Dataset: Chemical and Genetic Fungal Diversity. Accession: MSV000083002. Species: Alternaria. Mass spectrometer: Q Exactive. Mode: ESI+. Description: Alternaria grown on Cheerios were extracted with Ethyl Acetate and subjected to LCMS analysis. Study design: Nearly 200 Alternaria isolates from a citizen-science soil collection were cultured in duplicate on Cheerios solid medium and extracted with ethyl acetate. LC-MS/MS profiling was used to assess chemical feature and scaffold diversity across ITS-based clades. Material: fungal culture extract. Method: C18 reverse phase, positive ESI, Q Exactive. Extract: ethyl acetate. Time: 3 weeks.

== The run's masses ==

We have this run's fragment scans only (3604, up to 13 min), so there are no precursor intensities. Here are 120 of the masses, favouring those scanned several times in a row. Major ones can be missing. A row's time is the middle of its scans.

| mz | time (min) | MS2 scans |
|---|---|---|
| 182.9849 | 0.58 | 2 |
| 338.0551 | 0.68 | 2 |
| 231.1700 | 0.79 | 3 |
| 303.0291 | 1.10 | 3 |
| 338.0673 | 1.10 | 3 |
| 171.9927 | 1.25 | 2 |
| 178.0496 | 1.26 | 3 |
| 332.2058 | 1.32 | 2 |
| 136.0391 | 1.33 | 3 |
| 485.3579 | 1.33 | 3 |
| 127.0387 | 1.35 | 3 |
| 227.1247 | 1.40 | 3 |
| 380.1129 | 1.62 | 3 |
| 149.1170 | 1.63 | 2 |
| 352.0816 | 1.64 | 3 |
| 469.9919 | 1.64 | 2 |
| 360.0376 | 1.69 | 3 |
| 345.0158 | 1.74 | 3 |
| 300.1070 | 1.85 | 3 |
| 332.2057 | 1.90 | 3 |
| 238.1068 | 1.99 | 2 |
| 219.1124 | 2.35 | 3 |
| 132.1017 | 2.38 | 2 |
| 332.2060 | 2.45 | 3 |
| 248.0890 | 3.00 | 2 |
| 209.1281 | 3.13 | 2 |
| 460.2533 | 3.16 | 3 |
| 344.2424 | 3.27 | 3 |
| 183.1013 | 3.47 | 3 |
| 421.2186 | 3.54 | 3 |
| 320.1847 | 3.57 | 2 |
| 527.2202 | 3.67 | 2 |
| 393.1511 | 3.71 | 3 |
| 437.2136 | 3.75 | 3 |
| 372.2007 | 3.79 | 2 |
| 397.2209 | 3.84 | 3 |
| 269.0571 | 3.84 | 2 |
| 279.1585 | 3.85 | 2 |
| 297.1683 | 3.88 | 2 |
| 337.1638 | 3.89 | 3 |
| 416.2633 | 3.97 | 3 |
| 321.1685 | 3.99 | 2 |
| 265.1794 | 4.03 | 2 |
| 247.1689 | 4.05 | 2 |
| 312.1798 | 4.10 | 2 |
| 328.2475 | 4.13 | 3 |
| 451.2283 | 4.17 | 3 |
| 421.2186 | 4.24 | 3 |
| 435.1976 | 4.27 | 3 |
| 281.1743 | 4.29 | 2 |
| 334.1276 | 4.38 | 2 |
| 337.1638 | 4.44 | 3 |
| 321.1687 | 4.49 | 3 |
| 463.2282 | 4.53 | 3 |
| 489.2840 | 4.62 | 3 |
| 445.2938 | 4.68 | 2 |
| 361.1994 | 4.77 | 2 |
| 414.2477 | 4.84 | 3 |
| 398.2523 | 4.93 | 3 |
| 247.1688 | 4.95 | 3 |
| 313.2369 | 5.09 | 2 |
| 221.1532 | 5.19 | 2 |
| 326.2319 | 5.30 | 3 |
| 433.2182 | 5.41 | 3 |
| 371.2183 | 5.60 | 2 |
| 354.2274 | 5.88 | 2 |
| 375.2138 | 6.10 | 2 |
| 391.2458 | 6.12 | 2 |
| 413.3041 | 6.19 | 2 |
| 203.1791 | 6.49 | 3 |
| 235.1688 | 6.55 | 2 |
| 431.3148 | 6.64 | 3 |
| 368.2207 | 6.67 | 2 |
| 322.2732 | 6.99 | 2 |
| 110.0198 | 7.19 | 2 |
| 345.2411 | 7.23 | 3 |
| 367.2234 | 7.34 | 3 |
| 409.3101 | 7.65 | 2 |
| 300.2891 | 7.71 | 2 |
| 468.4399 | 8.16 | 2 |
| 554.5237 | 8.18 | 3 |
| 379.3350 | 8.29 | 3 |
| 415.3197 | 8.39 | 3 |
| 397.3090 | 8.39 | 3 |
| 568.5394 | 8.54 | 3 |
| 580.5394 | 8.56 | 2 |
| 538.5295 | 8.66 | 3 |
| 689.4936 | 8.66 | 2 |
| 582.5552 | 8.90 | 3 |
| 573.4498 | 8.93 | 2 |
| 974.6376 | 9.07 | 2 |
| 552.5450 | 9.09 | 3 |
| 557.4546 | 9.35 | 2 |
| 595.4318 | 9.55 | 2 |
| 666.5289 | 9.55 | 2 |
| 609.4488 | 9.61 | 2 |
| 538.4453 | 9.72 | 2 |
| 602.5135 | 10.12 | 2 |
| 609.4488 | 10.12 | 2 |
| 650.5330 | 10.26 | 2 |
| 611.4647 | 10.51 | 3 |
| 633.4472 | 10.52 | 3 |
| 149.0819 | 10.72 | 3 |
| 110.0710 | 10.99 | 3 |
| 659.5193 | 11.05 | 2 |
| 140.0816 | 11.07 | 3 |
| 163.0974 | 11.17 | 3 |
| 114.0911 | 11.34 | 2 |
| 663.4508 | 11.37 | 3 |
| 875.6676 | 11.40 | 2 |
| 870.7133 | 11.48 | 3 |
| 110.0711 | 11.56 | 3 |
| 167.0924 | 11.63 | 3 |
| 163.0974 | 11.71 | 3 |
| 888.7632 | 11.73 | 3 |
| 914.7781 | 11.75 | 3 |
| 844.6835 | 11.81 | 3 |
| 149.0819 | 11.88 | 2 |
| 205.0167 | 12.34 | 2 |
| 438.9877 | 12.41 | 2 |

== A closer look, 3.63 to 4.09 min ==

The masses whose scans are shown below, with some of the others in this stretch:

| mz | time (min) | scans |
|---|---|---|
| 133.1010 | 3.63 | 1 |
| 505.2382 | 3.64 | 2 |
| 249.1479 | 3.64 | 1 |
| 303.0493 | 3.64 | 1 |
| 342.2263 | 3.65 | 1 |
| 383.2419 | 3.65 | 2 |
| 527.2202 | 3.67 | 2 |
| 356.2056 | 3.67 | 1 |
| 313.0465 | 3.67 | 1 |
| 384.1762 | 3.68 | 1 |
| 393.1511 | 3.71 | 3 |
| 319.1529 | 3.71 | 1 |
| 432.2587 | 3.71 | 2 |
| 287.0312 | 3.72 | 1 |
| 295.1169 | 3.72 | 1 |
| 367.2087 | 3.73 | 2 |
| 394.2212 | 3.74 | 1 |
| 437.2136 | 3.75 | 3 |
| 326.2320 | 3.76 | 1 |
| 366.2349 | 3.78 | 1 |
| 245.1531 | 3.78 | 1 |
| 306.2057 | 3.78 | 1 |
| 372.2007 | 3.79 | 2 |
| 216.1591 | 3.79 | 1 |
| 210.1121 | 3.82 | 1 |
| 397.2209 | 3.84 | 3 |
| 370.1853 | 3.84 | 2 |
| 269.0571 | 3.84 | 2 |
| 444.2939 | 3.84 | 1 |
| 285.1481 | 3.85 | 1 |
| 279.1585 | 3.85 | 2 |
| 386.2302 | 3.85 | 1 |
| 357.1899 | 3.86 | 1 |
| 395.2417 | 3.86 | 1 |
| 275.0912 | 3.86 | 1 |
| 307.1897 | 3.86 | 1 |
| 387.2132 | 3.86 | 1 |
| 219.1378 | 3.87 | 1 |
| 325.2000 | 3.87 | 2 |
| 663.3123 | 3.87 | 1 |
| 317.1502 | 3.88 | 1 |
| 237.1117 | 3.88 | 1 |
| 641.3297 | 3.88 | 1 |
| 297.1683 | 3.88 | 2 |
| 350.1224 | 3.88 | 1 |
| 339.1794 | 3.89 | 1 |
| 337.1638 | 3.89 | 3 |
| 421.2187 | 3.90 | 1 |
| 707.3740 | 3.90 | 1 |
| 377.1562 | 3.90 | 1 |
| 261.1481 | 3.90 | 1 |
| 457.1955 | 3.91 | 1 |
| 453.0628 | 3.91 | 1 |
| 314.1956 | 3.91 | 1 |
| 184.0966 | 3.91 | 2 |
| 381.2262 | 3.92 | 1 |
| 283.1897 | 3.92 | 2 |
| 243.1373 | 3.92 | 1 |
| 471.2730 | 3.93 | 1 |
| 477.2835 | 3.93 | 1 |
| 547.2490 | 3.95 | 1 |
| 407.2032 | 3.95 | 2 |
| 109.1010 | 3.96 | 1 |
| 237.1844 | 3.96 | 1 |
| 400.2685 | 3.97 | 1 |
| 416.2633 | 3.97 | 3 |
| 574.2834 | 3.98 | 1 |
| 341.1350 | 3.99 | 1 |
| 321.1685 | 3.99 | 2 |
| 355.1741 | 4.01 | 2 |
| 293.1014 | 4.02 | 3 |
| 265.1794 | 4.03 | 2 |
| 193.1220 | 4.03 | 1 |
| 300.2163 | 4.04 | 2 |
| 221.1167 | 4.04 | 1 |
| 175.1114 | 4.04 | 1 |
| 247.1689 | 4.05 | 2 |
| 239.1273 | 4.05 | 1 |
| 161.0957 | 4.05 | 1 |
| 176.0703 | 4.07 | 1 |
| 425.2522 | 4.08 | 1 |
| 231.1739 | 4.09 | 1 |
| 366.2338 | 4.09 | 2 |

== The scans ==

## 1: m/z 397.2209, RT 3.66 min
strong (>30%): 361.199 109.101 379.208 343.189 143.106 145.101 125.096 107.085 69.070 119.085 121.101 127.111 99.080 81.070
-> Likely formula C21H32O7 ([M+H]+, ion C21H33O7+).
Peaks:
  69.070: C5H9+
  81.070: C6H9+
  99.080: C6H11O+
  107.085: C8H11+
  109.101: C8H13+
  119.085: C9H11+
  125.096: C8H13O+
  127.111: C8H15O+
  143.106: C8H15O2+
  145.101: C11H13+
  343.189: C21H27O4+
  361.199: C21H29O5+

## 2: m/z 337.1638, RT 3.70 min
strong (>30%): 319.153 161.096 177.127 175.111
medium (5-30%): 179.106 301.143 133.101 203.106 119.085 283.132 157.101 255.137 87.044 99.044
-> Composition C18H25O6+; not identified further.
Peaks:
  87.044: C4H7O2+
  99.044: C5H7O2+
  119.085: C9H11+
  157.101: C12H13+
  161.096: C11H13O+
  175.111: C12H15O+
  177.127: C12H17O+
  179.106: C11H15O2+
  203.106: C13H15O2+
  255.137: C17H19O2+
  283.132: C18H19O3+
  301.143: C18H21O4+
  319.153: C18H23O5+

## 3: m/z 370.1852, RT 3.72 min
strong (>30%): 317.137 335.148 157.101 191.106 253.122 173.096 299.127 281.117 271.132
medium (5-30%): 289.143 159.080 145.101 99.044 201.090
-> Composition C18H28NO7+; not identified further.
Peaks:
  99.044: C5H7O2+
  145.101: C11H13+
  157.101: C12H13+
  159.080: C11H11O+
  173.096: C12H13O+
  191.106: C12H15O2+
  201.090: C13H13O2+
  253.122: C17H17O2+
  271.132: C17H19O3+
  281.117: C18H17O3+
  289.143: C17H21O4+
  299.127: C18H19O4+
  317.137: C18H21O5+
  335.148: C18H23O6+

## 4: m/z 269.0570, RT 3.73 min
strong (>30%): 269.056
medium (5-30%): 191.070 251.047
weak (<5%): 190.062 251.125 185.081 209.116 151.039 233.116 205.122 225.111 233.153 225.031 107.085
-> Likely formula C13H13ClO4 ([M+H]+, ion C13H14ClO4+).
Ranked candidates for C13H13ClO4 [M+H]+:
  Cc1cc(O)c2c(=O)cc(CC(O)CCl)oc2c1 (in silico): 0.05
  Cc1cc(O)cc2oc(CC(O)CCl)cc(=O)c12 (in silico): 0.05
  other: 0.90
Peaks:
  107.085: C8H11+
  151.039: C8H7O3+
  185.081: C9H13O4+
  190.062: C11H10O3+•
  191.070: C11H11O3+
  225.031: C11H10ClO3+
  251.047: C13H12ClO3+
  269.056: precursor

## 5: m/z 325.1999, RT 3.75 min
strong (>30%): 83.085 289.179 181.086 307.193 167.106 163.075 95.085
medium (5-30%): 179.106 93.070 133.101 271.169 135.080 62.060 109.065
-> Composition C18H29O5+; not identified further.
Peaks:
  83.085: C6H11+
  93.070: C7H9+
  95.085: C7H11+
  109.065: C7H9O+
  135.080: C9H11O+
  163.075: C10H11O2+
  167.106: C10H15O2+
  179.106: C11H15O2+
  181.086: C10H13O3+
  271.169: C18H23O2+
  289.179: C18H25O3+

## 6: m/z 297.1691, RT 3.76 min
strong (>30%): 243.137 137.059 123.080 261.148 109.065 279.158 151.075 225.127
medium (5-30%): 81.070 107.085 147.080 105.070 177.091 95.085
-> Composition C16H25O5+; not identified further.
Peaks:
  81.070: C6H9+
  95.085: C7H11+
  105.070: C8H9+
  107.085: C8H11+
  109.065: C7H9O+
  123.080: C8H11O+
  137.059: C8H9O2+
  147.080: C10H11O+
  151.075: C9H11O2+
  177.091: C11H13O2+
  225.127: C16H17O+
  243.137: C16H19O2+
  261.148: C16H21O3+
  279.158: C16H23O4+

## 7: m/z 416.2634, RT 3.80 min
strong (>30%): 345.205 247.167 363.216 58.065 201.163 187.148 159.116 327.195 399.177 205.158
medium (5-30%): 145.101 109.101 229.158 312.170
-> Composition C21H38NO7+; not identified further.
Peaks:
  109.101: C8H13+
  145.101: C11H13+
  159.116: C12H15+
  187.148: C14H19+
  201.163: C15H21+
  205.158: C14H21O+
  327.195: C21H27O3+
  345.205: C21H29O4+
  363.216: C21H31O5+

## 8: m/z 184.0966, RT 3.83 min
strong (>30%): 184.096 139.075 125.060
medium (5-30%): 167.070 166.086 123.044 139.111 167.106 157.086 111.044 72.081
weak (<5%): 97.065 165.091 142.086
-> Composition C9H14NO3+; not identified further.
Peaks:
  72.081: C4H10N+
  97.065: C6H9O+
  111.044: C6H7O2+
  123.044: C7H7O2+
  125.060: C7H9O2+
  139.075: C8H11O2+
  142.086: C7H12NO2+
  157.086: C8H13O3+
  166.086: C9H12NO2+
  167.070: C9H11O3+
  184.096: precursor

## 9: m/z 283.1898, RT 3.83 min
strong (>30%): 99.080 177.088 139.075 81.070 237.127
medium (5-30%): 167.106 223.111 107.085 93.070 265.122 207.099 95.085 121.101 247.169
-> Composition C16H27O4+; not identified further.
Peaks:
  81.070: C6H9+
  93.070: C7H9+
  95.085: C7H11+
  99.080: C6H11O+
  107.085: C8H11+
  139.075: C8H11O2+
  167.106: C10H15O2+
  247.169: C16H23O2+

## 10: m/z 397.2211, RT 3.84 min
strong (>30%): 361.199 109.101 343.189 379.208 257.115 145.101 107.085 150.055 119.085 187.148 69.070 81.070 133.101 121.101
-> Composition C21H33O7+; not identified further.
Peaks:
  69.070: C5H9+
  81.070: C6H9+
  107.085: C8H11+
  109.101: C8H13+
  119.085: C9H11+
  145.101: C11H13+
  187.148: C14H19+
  343.189: C21H27O4+
  361.199: C21H29O5+

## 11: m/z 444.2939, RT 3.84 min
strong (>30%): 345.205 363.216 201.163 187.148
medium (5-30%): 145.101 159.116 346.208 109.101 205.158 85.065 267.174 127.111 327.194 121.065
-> Ion formula probably C23H42NO7+. Another ion of the same compound would help confirm this.
Peaks:
  85.065: C5H9O+
  109.101: C8H13+
  121.065: C8H9O+
  127.111: C8H15O+
  145.101: C11H13+
  159.116: C12H15+
  187.148: C14H19+
  201.163: C15H21+
  205.158: C14H21O+
  327.194: C21H27O3+
  345.205: C21H29O4+
  363.216: C21H31O5+

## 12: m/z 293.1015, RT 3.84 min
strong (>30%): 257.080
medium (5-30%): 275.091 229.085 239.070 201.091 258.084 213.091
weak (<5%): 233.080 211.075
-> [M+H]+ of C15H16O6. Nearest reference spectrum Altenuene, COc1cc(O)c2c(c1)C1=CC(O)C(O)CC1(C)OC2=O; the fit is partial, so an isomer is as likely.
Peaks:
  201.091: C13H13O2+
  211.075: C14H11O2+
  213.091: C14H13O2+
  229.085: C14H13O3+
  239.070: C15H11O3+
  257.080: C15H13O4+
  275.091: C15H15O5+

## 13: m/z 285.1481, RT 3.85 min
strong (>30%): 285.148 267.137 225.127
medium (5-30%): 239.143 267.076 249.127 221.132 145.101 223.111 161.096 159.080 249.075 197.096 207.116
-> Composition C18H21O3+; not identified further.
Peaks:
  145.101: C11H13+
  159.080: C11H11O+
  161.096: C11H13O+
  197.096: C14H13O+
  207.116: C16H15+
  221.132: C17H17+
  223.111: C16H15O+
  225.127: C16H17O+
  239.143: C17H19O+
  249.127: C18H17O+
  267.137: C18H19O2+
  285.148: precursor

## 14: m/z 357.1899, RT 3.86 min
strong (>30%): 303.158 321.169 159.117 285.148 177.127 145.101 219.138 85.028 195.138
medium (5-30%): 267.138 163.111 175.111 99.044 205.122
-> Likely formula C18H28O7 ([M+H]+, ion C18H29O7+).
Peaks:
  85.028: C4H5O2+
  99.044: C5H7O2+
  145.101: C11H13+
  159.117: C12H15+
  163.111: C11H15O+
  175.111: C12H15O+
  177.127: C12H17O+
  195.138: C12H19O2+
  205.122: C13H17O2+
  219.138: C14H19O2+
  267.138: C18H19O2+
  285.148: C18H21O3+
  303.158: C18H23O4+
  321.169: C18H25O5+

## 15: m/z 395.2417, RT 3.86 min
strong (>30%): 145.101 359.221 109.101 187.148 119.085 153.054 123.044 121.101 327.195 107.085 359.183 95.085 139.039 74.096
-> Likely formula C22H34O6 ([M+H]+, ion C22H35O6+).
Ranked candidates for C22H34O6 [M+H]+:
  Guignardone W, COC1CC(O)C2=C(CC3C(C(C)=CCC(O)C(C)(C)O)CCC3(C)O2)C1=O: 0.35
  other: 0.65
Peaks:
  95.085: C7H11+
  107.085: C8H11+
  109.101: C8H13+
  119.085: C9H11+
  123.044: C7H7O2+
  139.039: C7H7O3+
  145.101: C11H13+
  153.054: C8H9O3+
  187.148: C14H19+
  327.195: C21H27O3+
  359.221: C22H31O4+

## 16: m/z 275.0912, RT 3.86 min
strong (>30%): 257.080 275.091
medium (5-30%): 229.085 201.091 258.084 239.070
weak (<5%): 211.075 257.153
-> Composition C15H15O5+; not identified further.
Peaks:
  201.091: C13H13O2+
  211.075: C14H11O2+
  229.085: C14H13O3+
  239.070: C15H11O3+
  257.080: C15H13O4+
  275.091: precursor

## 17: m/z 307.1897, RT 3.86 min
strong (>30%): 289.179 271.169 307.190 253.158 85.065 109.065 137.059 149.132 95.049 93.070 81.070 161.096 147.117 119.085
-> The ion is best explained as C18H27O4+.
Peaks:
  81.070: C6H9+
  85.065: C5H9O+
  93.070: C7H9+
  95.049: C6H7O+
  109.065: C7H9O+
  119.085: C9H11+
  137.059: C8H9O2+
  149.132: C11H17+
  161.096: C11H13O+
  253.158: C18H21O+
  271.169: C18H23O2+
  289.179: C18H25O3+
  307.190: precursor

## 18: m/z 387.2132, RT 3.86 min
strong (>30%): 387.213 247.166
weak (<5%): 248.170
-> Likely formula C21H32O5 ([M+Na]+, ion C21H32NaO5+).
Ranked candidates for C21H32O5 [M+Na]+:
  Talarolutin B, CC1CC(=O)C2=C(O1)OC1(C)CCC3C(C)(C)C(O)CC(O)C3(C)C1C2: 0.22
  Tricycloalternarene 6a, CC(CCC(O)C(C)(C)O)C1=CCC2(C)OC3=C(CC12)C(=O)CCC3O: 0.11
  Tricycloalternarene E, CC(CO)CCCC(C)C1=CCC2(C)OC3=C(CC12O)C(=O)C(O)CC3: 0.11
  Tricycloalternarene 6b, CC(CCC(O)C(C)(C)O)C1=CCC2(C)OC3=C(CC12)C(=O)C(O)CC3: 0.08
  other: 0.48
Peaks:
  247.166: C14H24NaO2+
  387.213: precursor

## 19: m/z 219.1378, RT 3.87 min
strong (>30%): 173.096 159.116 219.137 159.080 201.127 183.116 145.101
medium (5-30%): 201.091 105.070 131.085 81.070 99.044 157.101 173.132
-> Composition C14H19O2+; not identified further.
Peaks:
  81.070: C6H9+
  99.044: C5H7O2+
  105.070: C8H9+
  131.085: C10H11+
  145.101: C11H13+
  157.101: C12H13+
  159.080: C11H11O+
  159.116: C12H15+
  173.096: C12H13O+
  173.132: C13H17+
  183.116: C14H15+
  201.127: C14H17O+
  219.137: precursor

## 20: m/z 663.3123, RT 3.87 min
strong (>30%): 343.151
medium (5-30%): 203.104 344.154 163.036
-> Composition C36H48NaO10+; not identified further.
Peaks:
  163.036: C7H8NaO3+
  203.104: C11H16NaO2+
  343.151: C18H24NaO5+

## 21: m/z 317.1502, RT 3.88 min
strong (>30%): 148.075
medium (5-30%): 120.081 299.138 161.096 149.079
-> Ion formula probably C17H21N2O4+.
Peaks:
  120.081: C8H10N+
  148.075: C9H10NO+
  161.096: C11H13O+
  299.138: C17H19N2O3+

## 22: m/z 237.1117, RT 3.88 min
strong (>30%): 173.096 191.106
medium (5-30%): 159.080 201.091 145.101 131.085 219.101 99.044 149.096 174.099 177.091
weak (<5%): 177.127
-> Composition C13H17O4+; not identified further.
Peaks:
  99.044: C5H7O2+
  131.085: C10H11+
  145.101: C11H13+
  149.096: C10H13O+
  159.080: C11H11O+
  173.096: C12H13O+
  177.091: C11H13O2+
  191.106: C12H15O2+
  201.091: C13H13O2+
  219.101: C13H15O3+

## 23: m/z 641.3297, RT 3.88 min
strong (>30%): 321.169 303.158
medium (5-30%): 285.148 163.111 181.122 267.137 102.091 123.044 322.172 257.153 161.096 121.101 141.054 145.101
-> Composition C36H49O10+; not identified further.
Peaks:
  123.044: C7H7O2+
  141.054: C7H9O3+
  145.101: C11H13+
  161.096: C11H13O+
  163.111: C11H15O+
  181.122: C11H17O2+
  257.153: C17H21O2+
  267.137: C18H19O2+
  285.148: C18H21O3+
  303.158: C18H23O4+
  321.169: C18H25O5+

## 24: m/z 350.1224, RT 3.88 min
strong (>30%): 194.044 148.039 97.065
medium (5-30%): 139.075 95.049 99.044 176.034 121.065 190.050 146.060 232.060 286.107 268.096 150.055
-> Likely formula C17H19NO7 ([M+H]+, ion C17H20NO7+).
Peaks:
  95.049: C6H7O+
  97.065: C6H9O+
  99.044: C5H7O2+
  121.065: C8H9O+
  139.075: C8H11O2+
  146.060: C9H8NO+
  148.039: C8H6NO2+
  150.055: C8H8NO2+
  176.034: C9H6NO3+
  190.050: C10H8NO3+
  194.044: C9H8NO4+
  232.060: C12H10NO4+
  268.096: C16H14NO3+
  286.107: C16H16NO4+

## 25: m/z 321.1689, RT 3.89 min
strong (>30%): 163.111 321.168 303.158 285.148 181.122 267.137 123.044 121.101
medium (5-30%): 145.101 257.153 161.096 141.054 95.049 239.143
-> Composition C18H25O5+; not identified further.
Peaks:
  95.049: C6H7O+
  123.044: C7H7O2+
  141.054: C7H9O3+
  145.101: C11H13+
  161.096: C11H13O+
  163.111: C11H15O+
  181.122: C11H17O2+
  239.143: C17H19O+
  257.153: C17H21O2+
  267.137: C18H19O2+
  285.148: C18H21O3+
  303.158: C18H23O4+
  321.168: precursor

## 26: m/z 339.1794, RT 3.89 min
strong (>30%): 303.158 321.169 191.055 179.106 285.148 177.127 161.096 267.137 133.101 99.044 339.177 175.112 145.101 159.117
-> Appears at about the same time as scan 14, and together they fit one molecule, C18H28O7, as [M+H]+ there and [M+H-H2O]+ here. That would make the ion C18H27O6+.
Peaks:
  99.044: C5H7O2+
  145.101: C11H13+
  159.117: C12H15+
  161.096: C11H13O+
  175.112: C12H15O+
  177.127: C12H17O+
  179.106: C11H15O2+
  191.055: C7H11O6+
  267.137: C18H19O2+
  285.148: C18H21O3+
  303.158: C18H23O4+
  321.169: C18H25O5+
  339.177: precursor

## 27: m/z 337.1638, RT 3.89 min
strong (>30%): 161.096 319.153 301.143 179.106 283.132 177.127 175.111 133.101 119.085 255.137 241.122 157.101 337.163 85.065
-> Composition C18H25O6+; not identified further.
Peaks:
  85.065: C5H9O+
  119.085: C9H11+
  157.101: C12H13+
  161.096: C11H13O+
  175.111: C12H15O+
  177.127: C12H17O+
  179.106: C11H15O2+
  241.122: C16H17O2+
  255.137: C17H19O2+
  283.132: C18H19O3+
  301.143: C18H21O4+
  319.153: C18H23O5+
  337.163: precursor

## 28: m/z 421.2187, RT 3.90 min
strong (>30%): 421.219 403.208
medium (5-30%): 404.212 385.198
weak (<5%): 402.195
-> Likely formula C21H34O7 ([M+Na]+, ion C21H34NaO7+).
Peaks:
  403.208: C21H32NaO6+
  421.219: precursor

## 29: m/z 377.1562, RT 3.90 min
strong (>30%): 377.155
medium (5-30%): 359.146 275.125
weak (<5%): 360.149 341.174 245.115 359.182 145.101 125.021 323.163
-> Likely formula C18H26O7 ([M+Na]+, ion C18H26NaO7+).
Peaks:
  125.021: C4H6NaO3+
  145.101: C11H13+
  245.115: C13H18NaO3+
  275.125: C14H20NaO4+
  359.146: C18H24NaO6+
  377.155: precursor

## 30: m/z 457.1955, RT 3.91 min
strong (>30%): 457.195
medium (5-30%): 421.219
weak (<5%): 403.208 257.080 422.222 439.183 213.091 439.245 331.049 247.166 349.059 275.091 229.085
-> Ion formula probably C24H29N2O7+. A better scan would help confirm this.

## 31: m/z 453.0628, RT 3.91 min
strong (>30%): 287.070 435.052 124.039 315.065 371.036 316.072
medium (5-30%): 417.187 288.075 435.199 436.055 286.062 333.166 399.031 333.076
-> Likely formula C23H16O8S ([M+H]+, ion C23H17O8S+). A better scan would help confirm this.
Peaks:
  286.062: C19H10O3+•
  287.070: C19H11O3+
  315.065: C20H11O4+
  316.072: C20H12O4+•
  333.076: C20H13O5+
  435.052: C23H15O7S+

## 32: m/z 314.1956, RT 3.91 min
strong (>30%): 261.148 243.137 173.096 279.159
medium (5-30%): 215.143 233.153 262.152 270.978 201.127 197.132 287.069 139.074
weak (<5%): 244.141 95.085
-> Likely formula C16H24O5 ([M+NH4]+, ion C16H28NO5+).
Peaks:
  95.085: C7H11+
  197.132: C15H17+
  201.127: C14H17O+
  215.143: C15H19O+
  233.153: C15H21O2+
  243.137: C16H19O2+
  261.148: C16H21O3+
  279.159: C16H23O4+

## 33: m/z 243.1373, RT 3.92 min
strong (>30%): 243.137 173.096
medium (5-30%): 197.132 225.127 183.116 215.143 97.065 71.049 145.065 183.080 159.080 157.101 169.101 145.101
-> Composition C16H19O2+; not identified further.
Peaks:
  71.049: C4H7O+
  97.065: C6H9O+
  145.065: C10H9O+
  145.101: C11H13+
  157.101: C12H13+
  159.080: C11H11O+
  169.101: C13H13+
  173.096: C12H13O+
  183.080: C13H11O+
  183.116: C14H15+
  197.132: C15H17+
  215.143: C15H19O+
  225.127: C16H17O+
  243.137: precursor

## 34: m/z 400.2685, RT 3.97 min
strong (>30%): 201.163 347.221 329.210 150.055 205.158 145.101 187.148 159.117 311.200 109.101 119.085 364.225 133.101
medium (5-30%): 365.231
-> Composition C21H38NO6+; not identified further.
Peaks:
  109.101: C8H13+
  119.085: C9H11+
  145.101: C11H13+
  150.055: C8H8NO2+
  159.117: C12H15+
  187.148: C14H19+
  201.163: C15H21+
  205.158: C14H21O+
  311.200: C21H27O2+
  329.210: C21H29O3+
  347.221: C21H31O4+
  364.225: C21H32O5+•
  365.231: C21H33O5+

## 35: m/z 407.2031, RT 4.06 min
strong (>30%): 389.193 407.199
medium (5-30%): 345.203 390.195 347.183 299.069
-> Likely formula C20H32O7 ([M+Na]+, ion C20H32NaO7+).
Ranked candidates for C20H32O7 [M+Na]+:
  CC(C)C1C(O)C2(O)C3(C)CC4(O)OC5(C(O)C(C)CCC35O)C2(O)C14C: 0.21
  CCC1CC(C)C(=O)C=CC=CC(O)C(C)OC(=O)CC(O)C(OC)C1O: 0.20
  Cinnzeylanol, CC1CCC2(O)C3(C)CC4(O)OC2(C1O)C1(O)C3(O)CC(O)(C(C)C)C41C: 0.06
  COC1C(O)CC(=O)OC(C)CC=CC=CC(O)C(C)CC(CC=O)C1O: 0.03
  other: 0.50
Peaks:
  345.203: C19H30NaO4+
  347.183: C18H28NaO5+
  389.193: C20H30NaO6+
  407.199: precursor

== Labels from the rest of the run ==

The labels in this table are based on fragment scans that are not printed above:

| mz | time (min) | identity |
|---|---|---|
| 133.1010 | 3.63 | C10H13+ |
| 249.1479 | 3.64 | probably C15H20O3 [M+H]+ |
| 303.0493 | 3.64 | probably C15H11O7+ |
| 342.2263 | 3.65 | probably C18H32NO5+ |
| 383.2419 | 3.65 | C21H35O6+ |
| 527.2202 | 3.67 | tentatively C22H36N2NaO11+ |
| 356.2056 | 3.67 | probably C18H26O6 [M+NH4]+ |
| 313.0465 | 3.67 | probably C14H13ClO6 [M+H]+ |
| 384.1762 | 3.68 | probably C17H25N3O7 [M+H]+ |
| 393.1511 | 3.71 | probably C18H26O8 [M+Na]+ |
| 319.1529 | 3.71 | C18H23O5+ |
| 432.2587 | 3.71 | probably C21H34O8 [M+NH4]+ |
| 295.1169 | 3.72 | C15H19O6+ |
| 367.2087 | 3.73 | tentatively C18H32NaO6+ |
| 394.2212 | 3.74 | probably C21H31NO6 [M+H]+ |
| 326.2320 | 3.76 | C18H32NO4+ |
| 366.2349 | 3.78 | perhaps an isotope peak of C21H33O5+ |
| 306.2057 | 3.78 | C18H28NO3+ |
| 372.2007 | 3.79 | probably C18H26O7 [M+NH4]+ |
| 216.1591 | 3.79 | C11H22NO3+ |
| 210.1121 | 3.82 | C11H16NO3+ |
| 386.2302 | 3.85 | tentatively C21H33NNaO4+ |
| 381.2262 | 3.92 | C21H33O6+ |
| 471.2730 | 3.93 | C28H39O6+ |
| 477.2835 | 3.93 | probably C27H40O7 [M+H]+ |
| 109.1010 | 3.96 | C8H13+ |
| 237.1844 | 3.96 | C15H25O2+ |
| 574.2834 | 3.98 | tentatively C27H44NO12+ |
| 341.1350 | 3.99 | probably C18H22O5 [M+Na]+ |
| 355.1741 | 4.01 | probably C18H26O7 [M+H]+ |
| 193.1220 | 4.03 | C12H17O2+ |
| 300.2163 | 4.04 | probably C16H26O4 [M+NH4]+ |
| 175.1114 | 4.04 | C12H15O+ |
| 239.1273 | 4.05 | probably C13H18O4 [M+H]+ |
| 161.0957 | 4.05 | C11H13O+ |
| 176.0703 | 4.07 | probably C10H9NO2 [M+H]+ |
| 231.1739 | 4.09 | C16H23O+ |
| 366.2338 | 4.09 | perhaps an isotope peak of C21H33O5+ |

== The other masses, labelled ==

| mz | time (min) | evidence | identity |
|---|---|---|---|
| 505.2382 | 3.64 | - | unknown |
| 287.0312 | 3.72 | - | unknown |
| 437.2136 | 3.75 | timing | probably [M+Na]+ of the molecule that gives 432.2587 (C21H34O8) |
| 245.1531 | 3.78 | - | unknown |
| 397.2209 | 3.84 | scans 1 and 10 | probably C21H32O7 [M+H]+ |
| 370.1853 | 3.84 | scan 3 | C18H28NO7+ |
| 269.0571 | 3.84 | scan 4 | probably C13H13ClO4 [M+H]+ |
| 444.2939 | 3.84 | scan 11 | tentatively C23H42NO7+ |
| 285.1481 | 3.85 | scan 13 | C18H21O3+ |
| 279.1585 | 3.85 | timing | probably [M+H-H2O]+ of the molecule that gives 314.1956 (C16H24O5) |
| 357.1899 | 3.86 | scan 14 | probably C18H28O7 [M+H]+ |
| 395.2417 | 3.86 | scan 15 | probably C22H34O6 [M+H]+ |
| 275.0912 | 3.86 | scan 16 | C15H15O5+ |
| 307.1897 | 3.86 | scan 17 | C18H27O4+ |
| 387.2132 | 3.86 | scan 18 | probably C21H32O5 [M+Na]+ |
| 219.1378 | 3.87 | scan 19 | C14H19O2+ |
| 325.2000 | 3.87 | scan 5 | C18H29O5+ |
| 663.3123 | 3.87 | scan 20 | C36H48NaO10+ |
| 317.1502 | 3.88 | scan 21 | tentatively C17H21N2O4+ |
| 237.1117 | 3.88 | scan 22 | C13H17O4+ |
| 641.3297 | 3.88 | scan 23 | C36H49O10+ |
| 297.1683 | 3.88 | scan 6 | C16H25O5+ |
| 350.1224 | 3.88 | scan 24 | probably C17H19NO7 [M+H]+ |
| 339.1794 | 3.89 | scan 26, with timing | probably [M+H-H2O]+ of the molecule that gives 357.1899 (C18H28O7) |
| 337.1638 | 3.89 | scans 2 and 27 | C18H25O6+ |
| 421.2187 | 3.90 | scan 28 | probably C21H34O7 [M+Na]+ |
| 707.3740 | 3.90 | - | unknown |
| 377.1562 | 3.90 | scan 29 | probably C18H26O7 [M+Na]+ |
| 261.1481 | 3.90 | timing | probably [M+H-2H2O]+ of the molecule that gives 314.1956 (C16H24O5) |
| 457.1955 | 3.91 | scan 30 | tentatively C24H29N2O7+ |
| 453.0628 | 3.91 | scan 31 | probably C23H16O8S [M+H]+ |
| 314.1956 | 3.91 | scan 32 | probably C16H24O5 [M+NH4]+ |
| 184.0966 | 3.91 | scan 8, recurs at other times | C9H14NO3+ (perhaps background, or a peak's tail) |
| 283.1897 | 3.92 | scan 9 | C16H27O4+ |
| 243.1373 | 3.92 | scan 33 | C16H19O2+ |
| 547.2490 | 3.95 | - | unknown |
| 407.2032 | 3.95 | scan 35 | probably C20H32O7 [M+Na]+ |
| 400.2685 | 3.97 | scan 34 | C21H38NO6+ |
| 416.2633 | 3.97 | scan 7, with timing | probably [M+NH4]+ of the molecule that gives 421.2187 (C21H34O7) |
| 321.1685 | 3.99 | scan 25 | C18H25O5+ |
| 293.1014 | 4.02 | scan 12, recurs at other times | tentatively Altenuene or an isomer, C15H16O6 [M+H]+ (perhaps background, or a peak's tail) |
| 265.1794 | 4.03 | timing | probably [M+H-H2O]+ of the molecule that gives 300.2163 (C16H26O4) |
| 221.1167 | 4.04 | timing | probably [M+H-H2O]+ of the molecule that gives 239.1273 (C13H18O4) |
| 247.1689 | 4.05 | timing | probably [M+H-2H2O]+ of the molecule that gives 300.2163 (C16H26O4) |
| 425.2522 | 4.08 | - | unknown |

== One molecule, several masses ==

- At 3.71 min, 2 masses probably come from one molecule, C21H34O8: 432.2587 [M+NH4]+ and 437.2136 [M+Na]+.
- At 3.86 min, 2 masses probably come from one molecule, C18H28O7: 357.1899 [M+H]+ and 339.1794 [M+H-H2O]+.
- At 3.90 min, 2 masses probably come from one molecule, C21H34O7: 421.2187 [M+Na]+ and 416.2633 [M+NH4]+.
- At 3.91 min, 3 masses probably come from one molecule, C16H24O5: 314.1956 [M+NH4]+, 279.1585 [M+H-H2O]+ and 261.1481 [M+H-2H2O]+.
- At 4.04 min, 3 masses probably come from one molecule, C16H26O4: 300.2163 [M+NH4]+, 265.1794 [M+H-H2O]+ and 247.1689 [M+H-2H2O]+.
- At 4.05 min, 2 masses probably come from one molecule, C13H18O4: 239.1273 [M+H]+ and 221.1167 [M+H-H2O]+.